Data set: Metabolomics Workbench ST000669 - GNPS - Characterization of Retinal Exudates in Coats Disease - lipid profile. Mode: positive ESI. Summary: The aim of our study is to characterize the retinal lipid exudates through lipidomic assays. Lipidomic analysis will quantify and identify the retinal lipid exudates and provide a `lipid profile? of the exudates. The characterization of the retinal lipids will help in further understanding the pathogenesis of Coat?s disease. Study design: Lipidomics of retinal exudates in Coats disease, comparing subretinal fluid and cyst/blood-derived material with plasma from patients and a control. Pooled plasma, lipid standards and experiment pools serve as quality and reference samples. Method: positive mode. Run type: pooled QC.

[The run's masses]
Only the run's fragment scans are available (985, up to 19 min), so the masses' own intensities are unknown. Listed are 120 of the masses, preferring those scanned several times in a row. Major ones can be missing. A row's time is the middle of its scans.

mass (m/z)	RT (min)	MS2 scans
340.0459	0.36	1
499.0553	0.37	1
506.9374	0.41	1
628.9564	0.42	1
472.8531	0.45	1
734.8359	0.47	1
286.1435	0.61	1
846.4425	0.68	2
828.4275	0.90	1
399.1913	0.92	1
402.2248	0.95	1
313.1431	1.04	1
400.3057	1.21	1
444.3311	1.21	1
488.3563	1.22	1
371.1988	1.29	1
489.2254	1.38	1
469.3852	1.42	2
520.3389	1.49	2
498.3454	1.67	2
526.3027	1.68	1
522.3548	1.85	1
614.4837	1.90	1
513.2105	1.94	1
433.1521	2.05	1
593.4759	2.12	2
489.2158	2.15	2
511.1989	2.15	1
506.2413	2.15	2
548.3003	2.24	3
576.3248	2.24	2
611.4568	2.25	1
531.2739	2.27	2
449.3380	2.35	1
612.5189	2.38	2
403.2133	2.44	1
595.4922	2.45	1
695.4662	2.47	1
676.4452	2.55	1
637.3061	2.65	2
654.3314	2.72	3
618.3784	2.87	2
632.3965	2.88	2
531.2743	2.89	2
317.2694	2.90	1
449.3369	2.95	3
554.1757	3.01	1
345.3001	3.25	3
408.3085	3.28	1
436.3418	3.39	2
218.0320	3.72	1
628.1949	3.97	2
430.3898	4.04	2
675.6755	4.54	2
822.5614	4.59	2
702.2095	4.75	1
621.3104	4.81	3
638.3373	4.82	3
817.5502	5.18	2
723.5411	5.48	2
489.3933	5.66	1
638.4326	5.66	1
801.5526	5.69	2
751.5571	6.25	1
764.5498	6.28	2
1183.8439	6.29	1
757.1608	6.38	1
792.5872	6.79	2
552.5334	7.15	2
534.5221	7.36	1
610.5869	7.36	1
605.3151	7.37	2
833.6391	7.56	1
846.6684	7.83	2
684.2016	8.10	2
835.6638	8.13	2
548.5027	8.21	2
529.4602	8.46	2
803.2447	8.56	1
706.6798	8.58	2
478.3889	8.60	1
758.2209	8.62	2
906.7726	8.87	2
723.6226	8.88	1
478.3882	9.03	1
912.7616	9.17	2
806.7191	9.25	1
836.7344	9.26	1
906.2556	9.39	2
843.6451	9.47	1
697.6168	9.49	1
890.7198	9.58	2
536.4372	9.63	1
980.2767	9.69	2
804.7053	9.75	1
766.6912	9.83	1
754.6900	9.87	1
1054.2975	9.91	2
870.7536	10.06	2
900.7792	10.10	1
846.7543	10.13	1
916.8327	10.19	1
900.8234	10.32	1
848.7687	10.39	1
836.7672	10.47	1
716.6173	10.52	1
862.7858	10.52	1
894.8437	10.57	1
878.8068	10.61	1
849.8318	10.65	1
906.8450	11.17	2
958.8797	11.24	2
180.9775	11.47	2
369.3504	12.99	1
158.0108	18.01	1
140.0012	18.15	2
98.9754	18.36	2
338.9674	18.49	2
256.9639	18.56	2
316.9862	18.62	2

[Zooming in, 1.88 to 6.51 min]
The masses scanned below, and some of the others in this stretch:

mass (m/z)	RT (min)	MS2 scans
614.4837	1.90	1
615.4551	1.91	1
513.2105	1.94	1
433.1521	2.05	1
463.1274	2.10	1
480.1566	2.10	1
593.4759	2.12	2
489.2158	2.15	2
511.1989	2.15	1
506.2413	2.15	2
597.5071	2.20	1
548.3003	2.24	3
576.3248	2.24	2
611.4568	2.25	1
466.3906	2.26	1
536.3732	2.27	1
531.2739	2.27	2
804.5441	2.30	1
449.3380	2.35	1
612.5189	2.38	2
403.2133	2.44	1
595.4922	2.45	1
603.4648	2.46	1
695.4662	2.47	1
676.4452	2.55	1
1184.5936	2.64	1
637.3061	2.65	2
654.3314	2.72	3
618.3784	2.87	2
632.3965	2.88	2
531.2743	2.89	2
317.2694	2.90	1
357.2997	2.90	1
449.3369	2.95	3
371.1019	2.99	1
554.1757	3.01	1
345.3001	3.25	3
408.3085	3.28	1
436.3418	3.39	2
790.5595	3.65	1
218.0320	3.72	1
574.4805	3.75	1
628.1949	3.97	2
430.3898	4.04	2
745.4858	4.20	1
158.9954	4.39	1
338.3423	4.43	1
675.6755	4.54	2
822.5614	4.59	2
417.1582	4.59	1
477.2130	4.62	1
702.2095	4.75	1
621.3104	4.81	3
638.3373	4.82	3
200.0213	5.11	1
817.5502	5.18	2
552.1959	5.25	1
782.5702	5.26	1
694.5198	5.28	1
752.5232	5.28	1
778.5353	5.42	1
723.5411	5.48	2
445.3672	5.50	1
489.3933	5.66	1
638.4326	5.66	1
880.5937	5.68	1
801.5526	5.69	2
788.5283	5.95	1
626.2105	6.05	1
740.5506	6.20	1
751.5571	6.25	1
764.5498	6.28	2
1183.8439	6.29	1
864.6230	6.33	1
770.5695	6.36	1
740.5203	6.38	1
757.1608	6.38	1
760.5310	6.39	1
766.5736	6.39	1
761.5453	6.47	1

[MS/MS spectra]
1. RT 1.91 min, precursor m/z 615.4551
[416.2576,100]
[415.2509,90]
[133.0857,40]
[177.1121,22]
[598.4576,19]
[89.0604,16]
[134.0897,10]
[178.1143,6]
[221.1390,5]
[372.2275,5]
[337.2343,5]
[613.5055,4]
Ion formula probably C36H64NaO6+. Another ion of the same compound would help confirm this.

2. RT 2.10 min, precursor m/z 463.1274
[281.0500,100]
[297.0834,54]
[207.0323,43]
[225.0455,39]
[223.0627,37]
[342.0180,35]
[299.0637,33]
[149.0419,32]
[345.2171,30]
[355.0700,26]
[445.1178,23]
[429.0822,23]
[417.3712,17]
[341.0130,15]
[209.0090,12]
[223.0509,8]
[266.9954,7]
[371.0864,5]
Losses from the precursor: H2O to 445.1178. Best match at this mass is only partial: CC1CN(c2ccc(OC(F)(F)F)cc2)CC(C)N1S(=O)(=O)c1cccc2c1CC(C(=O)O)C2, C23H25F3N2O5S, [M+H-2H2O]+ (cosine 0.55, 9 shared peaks).

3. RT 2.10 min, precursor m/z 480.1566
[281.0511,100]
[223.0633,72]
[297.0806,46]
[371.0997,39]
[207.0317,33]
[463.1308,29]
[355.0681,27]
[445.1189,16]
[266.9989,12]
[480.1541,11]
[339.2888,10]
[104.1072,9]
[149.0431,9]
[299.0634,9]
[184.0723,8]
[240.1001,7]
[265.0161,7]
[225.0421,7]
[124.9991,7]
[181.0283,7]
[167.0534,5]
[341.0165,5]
Losses from the precursor: NH3 to 463.1308, H2O + NH3 to 445.1189. Low-mass fragments fit 104.1072 C5H14NO+. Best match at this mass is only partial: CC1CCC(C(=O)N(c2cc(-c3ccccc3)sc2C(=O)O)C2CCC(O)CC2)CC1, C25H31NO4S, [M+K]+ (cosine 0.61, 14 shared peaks).

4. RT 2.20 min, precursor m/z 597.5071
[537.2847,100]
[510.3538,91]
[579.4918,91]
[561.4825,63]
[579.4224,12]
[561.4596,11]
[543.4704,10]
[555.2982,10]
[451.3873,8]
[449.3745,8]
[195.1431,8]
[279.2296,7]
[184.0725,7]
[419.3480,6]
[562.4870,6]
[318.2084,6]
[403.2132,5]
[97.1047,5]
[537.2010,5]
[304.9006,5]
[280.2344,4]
Ion formula probably C36H69O6+.

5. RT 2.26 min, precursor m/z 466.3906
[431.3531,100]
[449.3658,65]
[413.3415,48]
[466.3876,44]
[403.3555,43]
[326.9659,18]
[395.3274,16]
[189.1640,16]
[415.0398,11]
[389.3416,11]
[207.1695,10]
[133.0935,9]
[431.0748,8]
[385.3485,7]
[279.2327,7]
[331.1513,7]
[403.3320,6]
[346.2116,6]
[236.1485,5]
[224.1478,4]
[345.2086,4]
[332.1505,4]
Tentatively the lipid FA 28:4;O2 (C28H48O4, [M+NH4]+). Confidence 0.56.
Annotated peaks:
  m/z 189.1640 C14H21+
  m/z 279.2327 C18H31O2+ (C10H21NO2 lost)
  m/z 385.3485 C27H45O+
  m/z 389.3416 C26H45O2+ (C2H7NO2 lost)
  m/z 403.3555 C27H47O2+ (CH5NO2 lost)
  m/z 413.3415 C28H45O2+ (2 H2O + NH3 lost)
  m/z 431.3531 C28H47O3+ (H2O + NH3 lost)
  m/z 449.3658 C28H49O4+ (NH3 lost)
  m/z 466.3876 C28H52NO4+ precursor

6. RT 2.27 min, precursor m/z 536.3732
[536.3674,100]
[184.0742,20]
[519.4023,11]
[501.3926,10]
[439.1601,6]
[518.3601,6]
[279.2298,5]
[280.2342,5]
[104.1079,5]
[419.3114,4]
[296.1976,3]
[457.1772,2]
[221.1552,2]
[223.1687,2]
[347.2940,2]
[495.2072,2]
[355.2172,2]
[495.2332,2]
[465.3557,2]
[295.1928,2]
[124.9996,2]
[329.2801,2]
lysophosphatidylcholine; LPC 19:1; C27H54NO7P; [M+H]+.
Annotated peaks:
  m/z 104.1079 C5H14NO+
  m/z 124.9996 C2H6O4P+
  m/z 184.0742 C5H15NO4P+
  m/z 221.1552 C14H21O2+
  m/z 223.1687 C14H23O2+
  m/z 279.2298 C18H31O2+
  m/z 296.1976 C13H31NO4P+
  m/z 518.3601 C27H53NO6P+ (H2O lost)
  m/z 536.3674 C27H55NO7P+ precursor

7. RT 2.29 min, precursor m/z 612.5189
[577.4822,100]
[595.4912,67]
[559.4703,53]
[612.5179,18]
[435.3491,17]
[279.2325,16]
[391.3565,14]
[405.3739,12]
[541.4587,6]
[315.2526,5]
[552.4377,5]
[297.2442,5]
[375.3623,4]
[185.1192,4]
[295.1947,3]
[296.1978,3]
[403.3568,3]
Likely formula C36H66O6 ([M+NH4]+, ion C36H70NO6+). Confidence 0.86.
Annotated peaks:
  m/z 279.2325 C18H31O2+
  m/z 297.2442 C18H33O3+
  m/z 315.2526 C18H35O4+
  m/z 391.3565 C26H47O2+
  m/z 405.3739 C27H49O2+
  m/z 541.4587 C36H61O3+
  m/z 559.4703 C36H63O4+ (2 H2O + NH3 lost)
  m/z 577.4822 C36H65O5+ (H2O + NH3 lost)
  m/z 595.4912 C36H67O6+ (NH3 lost)
  m/z 612.5179 C36H70NO6+ precursor

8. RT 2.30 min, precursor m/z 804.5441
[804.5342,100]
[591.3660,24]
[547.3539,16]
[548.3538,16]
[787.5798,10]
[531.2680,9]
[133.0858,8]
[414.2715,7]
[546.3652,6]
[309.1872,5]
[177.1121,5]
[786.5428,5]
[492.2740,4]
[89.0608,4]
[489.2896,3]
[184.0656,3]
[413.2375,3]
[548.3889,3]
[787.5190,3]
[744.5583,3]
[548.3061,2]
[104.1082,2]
Losses from the precursor: NH3 to 787.5190. Low-mass fragments fit 104.1082 C5H14NO+, 89.0608 C4H9O2+.

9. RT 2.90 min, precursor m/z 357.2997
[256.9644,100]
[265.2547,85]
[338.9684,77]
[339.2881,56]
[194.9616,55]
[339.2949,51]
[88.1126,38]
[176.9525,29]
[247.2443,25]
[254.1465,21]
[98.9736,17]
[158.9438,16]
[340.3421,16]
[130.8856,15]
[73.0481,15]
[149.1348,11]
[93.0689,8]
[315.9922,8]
Losses from the precursor: H2O to 339.2881. Low-mass fragments fit 88.1126 C5H14N+.

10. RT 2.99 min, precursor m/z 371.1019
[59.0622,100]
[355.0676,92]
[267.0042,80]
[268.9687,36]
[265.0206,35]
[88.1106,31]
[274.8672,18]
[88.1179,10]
Likely siloxane background ion. Confidence 0.95.

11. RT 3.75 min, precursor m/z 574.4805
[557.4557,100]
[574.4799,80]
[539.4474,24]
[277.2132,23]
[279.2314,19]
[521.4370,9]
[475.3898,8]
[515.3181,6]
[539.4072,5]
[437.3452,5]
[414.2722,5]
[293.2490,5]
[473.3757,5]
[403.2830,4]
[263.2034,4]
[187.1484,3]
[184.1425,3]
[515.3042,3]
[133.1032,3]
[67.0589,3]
Losses from the precursor: NH3 to 557.4557. Tentative formulas, best first: C34H65NNaO4+ 0.11.

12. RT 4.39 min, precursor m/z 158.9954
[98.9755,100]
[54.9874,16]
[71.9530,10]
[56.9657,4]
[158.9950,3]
Likely inorganic or metal-containing ion. Confidence 0.80.

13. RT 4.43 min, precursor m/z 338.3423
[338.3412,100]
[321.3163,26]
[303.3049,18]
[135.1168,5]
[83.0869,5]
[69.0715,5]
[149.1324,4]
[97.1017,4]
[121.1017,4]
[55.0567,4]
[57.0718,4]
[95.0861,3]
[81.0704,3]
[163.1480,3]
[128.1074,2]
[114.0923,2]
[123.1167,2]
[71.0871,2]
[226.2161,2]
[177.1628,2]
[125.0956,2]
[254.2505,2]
The ion is C22H44NO+. Confidence 1.00. Class: Fatty Acyls.
Annotated peaks:
  m/z 81.0704 C6H9+
  m/z 95.0861 C7H11+
  m/z 97.1017 C7H13+
  m/z 114.0923 C6H12NO+
  m/z 121.1017 C9H13+
  m/z 123.1167 C9H15+
  m/z 125.0956 C8H13O+
  m/z 128.1074 C7H14NO+
  m/z 135.1168 C10H15+
  m/z 149.1324 C11H17+
  m/z 163.1480 C12H19+
  m/z 177.1628 C13H21+
  m/z 226.2161 C14H28NO+ (C8H16 lost)
  m/z 303.3049 C22H39+ (H2O + NH3 lost)
  m/z 321.3163 C22H41O+ (NH3 lost)
  m/z 338.3412 C22H44NO+ precursor

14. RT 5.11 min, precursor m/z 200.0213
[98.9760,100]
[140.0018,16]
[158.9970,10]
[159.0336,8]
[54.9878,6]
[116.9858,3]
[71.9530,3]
Reads as calcium adduct ion (CaC6H10NO4+). Confidence 0.80.

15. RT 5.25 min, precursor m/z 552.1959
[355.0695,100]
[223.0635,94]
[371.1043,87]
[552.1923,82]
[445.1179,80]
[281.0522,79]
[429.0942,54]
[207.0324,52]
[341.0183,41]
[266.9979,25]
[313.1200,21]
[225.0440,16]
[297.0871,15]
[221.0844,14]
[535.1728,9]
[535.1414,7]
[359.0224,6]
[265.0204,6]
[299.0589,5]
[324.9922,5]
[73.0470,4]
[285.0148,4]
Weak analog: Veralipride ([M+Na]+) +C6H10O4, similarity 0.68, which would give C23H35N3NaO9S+.

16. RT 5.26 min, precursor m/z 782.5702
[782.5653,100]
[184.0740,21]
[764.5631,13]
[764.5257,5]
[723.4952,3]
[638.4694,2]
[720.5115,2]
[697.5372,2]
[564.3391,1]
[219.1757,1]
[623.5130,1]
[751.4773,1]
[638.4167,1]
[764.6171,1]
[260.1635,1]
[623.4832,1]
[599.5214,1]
Likely formula C44H80NO8P ([M+H]+, ion C44H81NO8P+). Confidence 0.83. Class: Glycerophospholipids.
Annotated peaks:
  m/z 184.0740 C5H15NO4P+
  m/z 219.1757 C15H23O+
  m/z 260.1635 C16H22NO2+
  m/z 638.4167 C35H61NO7P+ (C9H20O lost)
  m/z 638.4694 C37H67O6P+•
  m/z 723.4952 C41H72O8P+ (C3H9N lost)
  m/z 764.5631 C44H79NO7P+ (H2O lost)
  m/z 782.5653 C44H81NO8P+ precursor

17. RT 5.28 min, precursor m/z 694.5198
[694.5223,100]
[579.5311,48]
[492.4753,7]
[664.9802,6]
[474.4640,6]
Tentative formulas, best first: C38H73NNaO8+ 0.12.

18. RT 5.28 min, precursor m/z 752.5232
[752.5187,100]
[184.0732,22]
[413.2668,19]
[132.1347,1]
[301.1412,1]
Fragments are those of a phosphatidylcholine. Mass fits PC 34:5, C42H74NO8P, as [M+H]+. Sum composition; the individual chains are not resolved.
Annotated peaks:
  m/z 184.0732 C5H15NO4P+
  m/z 752.5187 C42H75NO8P+ precursor

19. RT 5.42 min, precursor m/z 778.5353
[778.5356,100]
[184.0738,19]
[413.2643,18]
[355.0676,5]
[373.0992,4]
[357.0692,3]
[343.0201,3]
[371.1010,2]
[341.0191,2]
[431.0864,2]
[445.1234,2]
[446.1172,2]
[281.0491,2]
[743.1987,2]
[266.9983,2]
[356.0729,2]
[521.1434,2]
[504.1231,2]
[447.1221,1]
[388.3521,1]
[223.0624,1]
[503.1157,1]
[M+H]+ of PC 36:6, C44H76NO8P (rule-based lipid annotation).
Annotated peaks:
  m/z 184.0738 C5H15NO4P+
  m/z 413.2643 C19H42O7P+
  m/z 778.5356 C44H77NO8P+ precursor

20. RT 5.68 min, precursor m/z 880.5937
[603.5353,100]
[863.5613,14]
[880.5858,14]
Likely formula C45H83O13P ([M+NH4]+, ion C45H87NO13P+). Confidence 1.00. Class: Glycerophospholipids.
Annotated peaks:
  m/z 603.5353 C39H71O4+
  m/z 863.5613 C45H84O13P+ (NH3 lost)
  m/z 880.5858 C45H87NO13P+ precursor

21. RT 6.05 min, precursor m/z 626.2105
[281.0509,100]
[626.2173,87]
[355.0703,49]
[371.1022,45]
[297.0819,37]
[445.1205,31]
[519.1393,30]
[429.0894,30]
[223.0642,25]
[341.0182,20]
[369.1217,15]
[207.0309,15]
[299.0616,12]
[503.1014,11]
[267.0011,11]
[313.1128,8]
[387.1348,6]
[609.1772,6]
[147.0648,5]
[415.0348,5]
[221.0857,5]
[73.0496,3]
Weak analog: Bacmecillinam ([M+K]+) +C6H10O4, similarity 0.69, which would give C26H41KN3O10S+.

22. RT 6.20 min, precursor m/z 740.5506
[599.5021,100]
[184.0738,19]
The ion is C42H79NO7P+. Confidence 0.91.
Annotated peaks:
  m/z 184.0738 C5H15NO4P+
  m/z 599.5021 C39H67O4+

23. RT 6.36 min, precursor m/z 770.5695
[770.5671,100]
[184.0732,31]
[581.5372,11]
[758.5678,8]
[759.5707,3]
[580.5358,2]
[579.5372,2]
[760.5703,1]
Precursor ion composition C43H81NO8P+; no structure assigned.
Annotated peaks:
  m/z 184.0732 C5H15NO4P+
  m/z 770.5671 C43H81NO8P+ precursor

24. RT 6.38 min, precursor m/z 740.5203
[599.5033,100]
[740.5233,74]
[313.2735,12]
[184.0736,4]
The ion is C41H75NO8P+. Confidence 1.00. Class: Glycerophospholipids.
Annotated peaks:
  m/z 313.2735 C19H37O3+
  m/z 599.5033 C39H67O4+ (C2H8NO4P lost)
  m/z 740.5233 C41H75NO8P+ precursor

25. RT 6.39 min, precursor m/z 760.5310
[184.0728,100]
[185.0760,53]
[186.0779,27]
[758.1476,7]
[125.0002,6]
Lipid: PC O-36:8 (C44H74NO7P, [M+H]+).
Annotated peaks:
  m/z 125.0002 C2H6O4P+
  m/z 184.0728 C5H15NO4P+

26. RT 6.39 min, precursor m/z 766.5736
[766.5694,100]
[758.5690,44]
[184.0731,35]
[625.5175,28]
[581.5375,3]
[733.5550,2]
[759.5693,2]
Level 3: PC O-36:5 | C44H80NO7P | [M+H]+.
Annotated peaks:
  m/z 184.0731 C5H15NO4P+
  m/z 766.5694 C44H81NO7P+ precursor

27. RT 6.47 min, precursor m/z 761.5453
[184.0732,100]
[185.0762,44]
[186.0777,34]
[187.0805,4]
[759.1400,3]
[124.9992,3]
Ion formula probably C40H78N2O9P+. Confidence 0.79.
Annotated peaks:
  m/z 184.0732 C5H15NO4P+

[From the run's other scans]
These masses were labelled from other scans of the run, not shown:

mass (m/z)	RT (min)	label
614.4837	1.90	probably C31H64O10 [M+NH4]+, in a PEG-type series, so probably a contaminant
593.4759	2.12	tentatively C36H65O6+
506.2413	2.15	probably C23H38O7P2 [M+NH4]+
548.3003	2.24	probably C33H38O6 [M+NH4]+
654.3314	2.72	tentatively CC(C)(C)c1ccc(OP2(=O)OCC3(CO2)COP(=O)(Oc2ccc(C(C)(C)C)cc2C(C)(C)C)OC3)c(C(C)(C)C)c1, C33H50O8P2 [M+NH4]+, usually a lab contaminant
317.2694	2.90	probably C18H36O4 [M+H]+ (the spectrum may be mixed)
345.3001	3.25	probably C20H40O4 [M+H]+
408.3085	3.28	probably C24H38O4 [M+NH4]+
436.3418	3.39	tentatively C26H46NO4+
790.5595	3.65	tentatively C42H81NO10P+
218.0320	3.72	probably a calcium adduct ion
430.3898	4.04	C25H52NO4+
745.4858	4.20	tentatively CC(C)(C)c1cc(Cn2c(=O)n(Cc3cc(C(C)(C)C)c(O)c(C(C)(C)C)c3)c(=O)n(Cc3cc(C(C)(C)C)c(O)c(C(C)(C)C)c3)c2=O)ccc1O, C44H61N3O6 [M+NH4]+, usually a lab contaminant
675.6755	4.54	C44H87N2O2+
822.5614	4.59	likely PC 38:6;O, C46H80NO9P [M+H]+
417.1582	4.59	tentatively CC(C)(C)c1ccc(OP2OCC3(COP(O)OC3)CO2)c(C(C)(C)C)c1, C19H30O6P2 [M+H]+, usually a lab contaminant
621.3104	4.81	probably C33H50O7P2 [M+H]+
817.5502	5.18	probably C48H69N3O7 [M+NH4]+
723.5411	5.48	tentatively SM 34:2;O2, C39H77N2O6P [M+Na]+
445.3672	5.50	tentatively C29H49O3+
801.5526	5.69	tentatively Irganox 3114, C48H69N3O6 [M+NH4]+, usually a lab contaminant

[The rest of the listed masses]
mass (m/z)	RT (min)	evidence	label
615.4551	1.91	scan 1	tentatively C36H64NaO6+
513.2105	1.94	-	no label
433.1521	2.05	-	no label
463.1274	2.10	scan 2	no label
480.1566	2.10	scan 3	no label
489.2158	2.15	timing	probably [M+H]+ of the molecule that gives 506.2413 (C23H38O7P2)
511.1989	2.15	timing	probably [M+Na]+ of the molecule that gives 506.2413 (C23H38O7P2)
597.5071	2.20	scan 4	tentatively C36H69O6+
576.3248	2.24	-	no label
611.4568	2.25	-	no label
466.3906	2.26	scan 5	tentatively FA 28:4;O2, C28H48O4 [M+NH4]+
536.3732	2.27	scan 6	LPC 19:1, C27H54NO7P [M+H]+
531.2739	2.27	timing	probably [M+H]+ of the molecule that gives 548.3003 (C33H38O6)
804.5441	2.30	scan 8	no label
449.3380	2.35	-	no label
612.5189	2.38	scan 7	probably C36H66O6 [M+NH4]+
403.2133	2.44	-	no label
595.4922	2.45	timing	probably [M+H]+ of the molecule that gives 612.5189 (C36H66O6)
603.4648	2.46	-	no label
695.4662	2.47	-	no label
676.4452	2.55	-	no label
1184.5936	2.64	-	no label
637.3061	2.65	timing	probably [M+H]+ of the molecule that gives 654.3314 (C33H50O8P2), usually a lab contaminant
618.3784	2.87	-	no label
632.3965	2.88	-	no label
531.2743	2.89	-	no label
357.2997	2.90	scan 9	no label
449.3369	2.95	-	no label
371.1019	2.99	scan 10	probably a siloxane background ion
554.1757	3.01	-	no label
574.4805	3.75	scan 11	no label
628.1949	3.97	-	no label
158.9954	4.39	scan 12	probably an inorganic or metal-containing ion
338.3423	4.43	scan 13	C22H44NO+
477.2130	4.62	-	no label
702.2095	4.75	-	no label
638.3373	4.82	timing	probably [M+NH4]+ of the molecule that gives 621.3104 (C33H50O7P2)
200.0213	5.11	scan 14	probably a calcium adduct ion
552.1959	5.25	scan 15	no label
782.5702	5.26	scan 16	probably C44H80NO8P [M+H]+
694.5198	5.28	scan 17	no label
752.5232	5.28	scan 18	PC 34:5, C42H74NO8P [M+H]+
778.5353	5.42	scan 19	PC 36:6, C44H76NO8P [M+H]+
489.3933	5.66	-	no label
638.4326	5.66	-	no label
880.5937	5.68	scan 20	probably C45H83O13P [M+NH4]+
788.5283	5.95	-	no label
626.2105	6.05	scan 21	no label
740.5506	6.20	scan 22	C42H79NO7P+
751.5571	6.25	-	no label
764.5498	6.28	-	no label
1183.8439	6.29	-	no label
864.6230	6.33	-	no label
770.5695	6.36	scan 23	C43H81NO8P+
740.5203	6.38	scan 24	C41H75NO8P+
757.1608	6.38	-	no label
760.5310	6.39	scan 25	PC O-36:8, C44H74NO7P [M+H]+
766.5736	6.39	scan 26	PC O-36:5, C44H80NO7P [M+H]+
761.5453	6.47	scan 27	tentatively C40H78N2O9P+

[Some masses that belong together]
- At 2.15 min, 3 masses probably come from one molecule, C23H38O7P2: 506.2413 [M+NH4]+, 489.2158 [M+H]+ and 511.1989 [M+Na]+.
- At 2.24 min, 2 masses probably come from one molecule, C33H38O6: 548.3003 [M+NH4]+ and 531.2739 [M+H]+.
- At 2.38 min, 2 masses probably come from one molecule, C36H66O6: 612.5189 [M+NH4]+ and 595.4922 [M+H]+.
- At 2.72 min, 2 masses probably come from one molecule, tentatively CC(C)(C)c1ccc(OP2(=O)OCC3(CO2)COP(=O)(Oc2ccc(C(C)(C)C)cc2C(C)(C)C)OC3)c(C(C)(C)C)c1 (C33H50O8P2), usually a lab contaminant: 654.3314 [M+NH4]+ and 637.3061 [M+H]+.
- At 4.81 min, 2 masses probably come from one molecule, C33H50O7P2: 621.3104 [M+H]+ and 638.3373 [M+NH4]+.